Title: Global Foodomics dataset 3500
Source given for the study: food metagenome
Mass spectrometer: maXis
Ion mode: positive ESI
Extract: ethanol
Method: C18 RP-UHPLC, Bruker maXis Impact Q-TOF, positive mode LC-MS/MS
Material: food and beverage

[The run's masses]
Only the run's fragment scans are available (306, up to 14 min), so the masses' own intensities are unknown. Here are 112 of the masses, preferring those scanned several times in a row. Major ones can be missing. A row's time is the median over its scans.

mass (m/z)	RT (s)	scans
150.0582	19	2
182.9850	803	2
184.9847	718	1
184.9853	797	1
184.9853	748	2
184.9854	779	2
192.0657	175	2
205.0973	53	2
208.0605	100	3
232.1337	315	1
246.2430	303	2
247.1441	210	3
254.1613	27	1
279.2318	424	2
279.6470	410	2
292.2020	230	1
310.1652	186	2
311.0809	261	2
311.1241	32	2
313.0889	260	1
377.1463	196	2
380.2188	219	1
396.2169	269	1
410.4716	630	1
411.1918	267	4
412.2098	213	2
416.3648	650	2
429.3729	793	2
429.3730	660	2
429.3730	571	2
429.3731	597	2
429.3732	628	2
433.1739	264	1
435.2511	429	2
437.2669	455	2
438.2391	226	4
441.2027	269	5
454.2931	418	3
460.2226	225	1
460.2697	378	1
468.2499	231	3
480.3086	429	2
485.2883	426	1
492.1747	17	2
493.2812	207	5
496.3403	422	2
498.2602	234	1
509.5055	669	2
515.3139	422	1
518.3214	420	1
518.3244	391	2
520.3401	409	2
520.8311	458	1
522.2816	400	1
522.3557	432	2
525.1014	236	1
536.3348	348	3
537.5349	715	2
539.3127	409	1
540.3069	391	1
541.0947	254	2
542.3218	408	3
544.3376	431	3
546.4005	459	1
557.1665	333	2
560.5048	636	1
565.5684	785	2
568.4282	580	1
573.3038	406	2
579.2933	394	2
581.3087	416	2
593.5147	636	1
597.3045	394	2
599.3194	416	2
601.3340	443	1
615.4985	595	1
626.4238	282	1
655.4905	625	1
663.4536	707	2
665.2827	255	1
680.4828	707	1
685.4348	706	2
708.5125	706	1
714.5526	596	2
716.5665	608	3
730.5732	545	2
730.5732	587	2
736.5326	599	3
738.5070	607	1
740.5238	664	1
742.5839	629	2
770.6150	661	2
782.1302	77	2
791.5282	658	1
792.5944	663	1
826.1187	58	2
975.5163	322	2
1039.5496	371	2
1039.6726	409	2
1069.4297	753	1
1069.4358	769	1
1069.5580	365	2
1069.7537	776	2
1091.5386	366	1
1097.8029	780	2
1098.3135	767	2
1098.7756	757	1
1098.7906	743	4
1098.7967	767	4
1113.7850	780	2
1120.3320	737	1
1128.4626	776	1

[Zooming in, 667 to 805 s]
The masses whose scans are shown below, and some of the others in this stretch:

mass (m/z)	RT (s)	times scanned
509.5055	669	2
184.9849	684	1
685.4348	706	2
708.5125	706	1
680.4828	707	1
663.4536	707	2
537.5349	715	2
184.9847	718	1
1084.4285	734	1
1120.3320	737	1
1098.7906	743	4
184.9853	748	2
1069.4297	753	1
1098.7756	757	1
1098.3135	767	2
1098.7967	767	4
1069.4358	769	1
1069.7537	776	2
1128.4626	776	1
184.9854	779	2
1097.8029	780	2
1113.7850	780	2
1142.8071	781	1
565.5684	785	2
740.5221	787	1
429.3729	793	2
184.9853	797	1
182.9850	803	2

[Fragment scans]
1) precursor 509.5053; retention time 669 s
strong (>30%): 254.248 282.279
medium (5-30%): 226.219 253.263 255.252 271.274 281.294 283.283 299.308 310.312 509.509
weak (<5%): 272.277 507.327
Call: [M+H]+ of C32H64N2O2; a weak lead is N-[2-(tetradecanoylamino)ethyl]hexadecanamide, CCCCCCCCCCCCCCCC(=O)NCCNC(=O)CCCCCCCCCCCCC or something close to it. Class: Fatty Acyls.
Annotated peaks:
  509.509 C32H65N2O2+ precursor
  282.279 C18H36NO+
  281.294 C18H37N2+
  271.274 C16H35N2O+
  254.248 C16H32NO+
  253.263 C16H33N2+

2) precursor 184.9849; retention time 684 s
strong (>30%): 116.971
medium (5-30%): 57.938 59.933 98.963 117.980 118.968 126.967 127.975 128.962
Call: Reads as inorganic or metal-containing ion.

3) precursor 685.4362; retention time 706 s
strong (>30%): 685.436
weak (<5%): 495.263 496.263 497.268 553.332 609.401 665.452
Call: Ion formula probably C42H63NaO4P+. Another ion of the same compound would help confirm this.

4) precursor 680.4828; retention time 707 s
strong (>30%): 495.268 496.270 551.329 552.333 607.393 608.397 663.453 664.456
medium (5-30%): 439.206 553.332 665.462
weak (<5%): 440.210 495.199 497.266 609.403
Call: [M+NH4]+ of C42H63O4P, probably Tris(2,4-di-tert-butylphenyl)phosphate, CC(C)(C)c1ccc(OP(=O)(Oc2ccc(C(C)(C)C)cc2C(C)(C)C)Oc2ccc(C(C)(C)C)cc2C(C)(C)C)c(C(C)(C)C)c1. Class: Organic phosphoric acids and derivatives.
Annotated peaks:
  663.453 C42H64O4P+
  551.329 C34H48O4P+
  495.268 C30H40O4P+
Ranked candidates for C42H63O4P [M+NH4]+:
  Tris(2,4-di-tert-butylphenyl)phosphate, CC(C)(C)c1ccc(OP(=O)(Oc2ccc(C(C)(C)C)cc2C(C)(C)C)Oc2ccc(C(C)(C)C)cc2C(C)(C)C)c(C(C)(C)C)c1: 0.80
  not listed: 0.20

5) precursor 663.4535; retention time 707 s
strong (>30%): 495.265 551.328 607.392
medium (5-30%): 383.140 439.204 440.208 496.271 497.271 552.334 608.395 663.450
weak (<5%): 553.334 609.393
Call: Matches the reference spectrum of Tris(2,4-di-tert-butylphenyl)phosphate. Formula C42H63O4P, ion [M+H]+, structure O(c1ccc(C(C)(C)C)cc1C(C)(C)C)P(=O)(Oc1ccc(C(C)(C)C)cc1C(C)(C)C)Oc1ccc(C(C)(C)C)cc1C(C)(C)C. Compound class: Organic acids and derivatives / Organic phosphoric acids and derivatives.
Annotated peaks:
  663.450 C42H64O4P+ precursor
  607.392 C38H56O4P+
  551.328 C34H48O4P+
  495.265 C30H40O4P+
  439.204 C26H32O4P+
  383.140 C22H24O4P+

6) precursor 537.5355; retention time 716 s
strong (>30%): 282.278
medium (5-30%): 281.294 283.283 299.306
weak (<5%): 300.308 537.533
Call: [M+H]+ of C34H68N2O2; a weak lead is N-[2-(hexadecanoylamino)ethyl]hexadecanamide, CCCCCCCCCCCCCCCC(=O)NCCNC(=O)CCCCCCCCCCCCCCC or something close to it. Class: Fatty Acyls.
Annotated peaks:
  537.533 C34H69N2O2+ precursor
  299.306 C18H39N2O+
  282.278 C18H36NO+
  281.294 C18H37N2+

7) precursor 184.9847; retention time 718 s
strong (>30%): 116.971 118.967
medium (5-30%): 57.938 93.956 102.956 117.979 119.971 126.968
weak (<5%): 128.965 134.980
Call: Reads as inorganic or metal-containing ion.

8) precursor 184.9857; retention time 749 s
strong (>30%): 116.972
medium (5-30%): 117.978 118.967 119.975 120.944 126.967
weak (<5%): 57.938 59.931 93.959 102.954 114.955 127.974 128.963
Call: Reads as inorganic or metal-containing ion.

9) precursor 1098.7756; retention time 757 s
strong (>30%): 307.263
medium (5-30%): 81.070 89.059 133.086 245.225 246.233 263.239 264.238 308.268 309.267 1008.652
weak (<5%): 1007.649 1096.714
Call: Small ions: 133.086 C6H13O3+, 89.059 C4H9O2+, 81.070 C6H9+.

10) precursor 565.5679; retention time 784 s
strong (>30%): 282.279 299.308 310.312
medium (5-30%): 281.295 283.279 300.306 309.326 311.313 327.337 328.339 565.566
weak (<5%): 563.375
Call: [M+H]+ of C36H72N2O2; a weak lead is N-[2-(hexadecanoylamino)ethyl]octadecanamide, CCCCCCCCCCCCCCCCCC(=O)NCCNC(=O)CCCCCCCCCCCCCCC or something close to it.
Annotated peaks:
  565.566 C36H73N2O2+ precursor
  327.337 C20H43N2O+
  309.326 C20H41N2+
  282.279 C18H36NO+
  281.295 C18H37N2+

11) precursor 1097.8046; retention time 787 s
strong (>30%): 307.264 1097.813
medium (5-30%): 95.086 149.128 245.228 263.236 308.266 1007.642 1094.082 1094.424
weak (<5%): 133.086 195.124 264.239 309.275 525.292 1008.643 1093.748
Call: Small ions: 149.128 C6H17N2O2+, 95.086 C7H11+.

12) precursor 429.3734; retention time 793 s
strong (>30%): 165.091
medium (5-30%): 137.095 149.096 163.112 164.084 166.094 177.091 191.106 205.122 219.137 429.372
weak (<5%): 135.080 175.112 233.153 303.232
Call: C29H49O2+; most likely C29H48O2 as [M+H]+. No structure assigned. Class: Prenol lipids.
Annotated peaks:
  429.372 C29H49O2+ precursor
  219.137 C14H19O2+
  205.122 C13H17O2+
  191.106 C12H15O2+
  177.091 C11H13O2+
  165.091 C10H13O2+
  163.112 C11H15O+
  149.096 C10H13O+
  137.095 C9H13O+

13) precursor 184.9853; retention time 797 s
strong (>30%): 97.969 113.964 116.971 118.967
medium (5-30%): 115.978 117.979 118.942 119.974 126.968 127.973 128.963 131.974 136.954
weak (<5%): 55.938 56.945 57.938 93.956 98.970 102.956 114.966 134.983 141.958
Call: Reads as inorganic or metal-containing ion.

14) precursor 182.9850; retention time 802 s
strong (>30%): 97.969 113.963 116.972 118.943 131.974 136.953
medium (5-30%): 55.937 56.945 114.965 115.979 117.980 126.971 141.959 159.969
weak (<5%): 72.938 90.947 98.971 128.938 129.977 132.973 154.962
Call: Reads as inorganic or metal-containing ion.

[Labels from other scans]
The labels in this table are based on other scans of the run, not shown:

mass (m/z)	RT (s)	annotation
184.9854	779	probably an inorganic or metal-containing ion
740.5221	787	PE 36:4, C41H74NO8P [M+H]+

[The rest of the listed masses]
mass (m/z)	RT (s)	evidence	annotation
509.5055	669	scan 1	tentatively N-[2-(tetradecanoylamino)ethyl]hexadecanamide or an isomer, C32H64N2O2 [M+H]+, usually a lab contaminant
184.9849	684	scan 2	probably an inorganic or metal-containing ion
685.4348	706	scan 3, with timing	probably [M+Na]+ of the molecule that gives 663.4536 (putatively Tris(2,4-di-tert-butylphenyl)phosphate), usually a lab contaminant
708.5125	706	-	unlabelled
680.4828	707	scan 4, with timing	probably [M+NH4]+ of the molecule that gives 663.4536 (putatively Tris(2,4-di-tert-butylphenyl)phosphate), usually a lab contaminant
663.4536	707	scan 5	putatively Tris(2,4-di-tert-butylphenyl)phosphate, C42H63O4P [M+H]+, usually a lab contaminant
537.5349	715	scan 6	tentatively N-[2-(hexadecanoylamino)ethyl]hexadecanamide or an isomer, C34H68N2O2 [M+H]+, usually a lab contaminant
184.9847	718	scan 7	probably an inorganic or metal-containing ion
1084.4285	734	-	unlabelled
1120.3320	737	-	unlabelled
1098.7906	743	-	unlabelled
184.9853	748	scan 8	probably an inorganic or metal-containing ion
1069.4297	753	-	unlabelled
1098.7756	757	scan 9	unlabelled
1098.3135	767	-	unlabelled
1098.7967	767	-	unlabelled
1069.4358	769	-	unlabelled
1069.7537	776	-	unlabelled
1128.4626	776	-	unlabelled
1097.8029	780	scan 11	unlabelled
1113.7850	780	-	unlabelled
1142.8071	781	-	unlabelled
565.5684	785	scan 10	tentatively N-[2-(hexadecanoylamino)ethyl]octadecanamide or an isomer, C36H72N2O2 [M+H]+, usually a lab contaminant
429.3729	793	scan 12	probably C29H48O2 [M+H]+
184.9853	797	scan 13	probably an inorganic or metal-containing ion
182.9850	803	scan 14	probably an inorganic or metal-containing ion

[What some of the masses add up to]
- At 707 s, 3 masses probably come from one molecule, putatively Tris(2,4-di-tert-butylphenyl)phosphate (C42H63O4P), usually a lab contaminant: 663.4536 [M+H]+, 685.4348 [M+Na]+ and 680.4828 [M+NH4]+.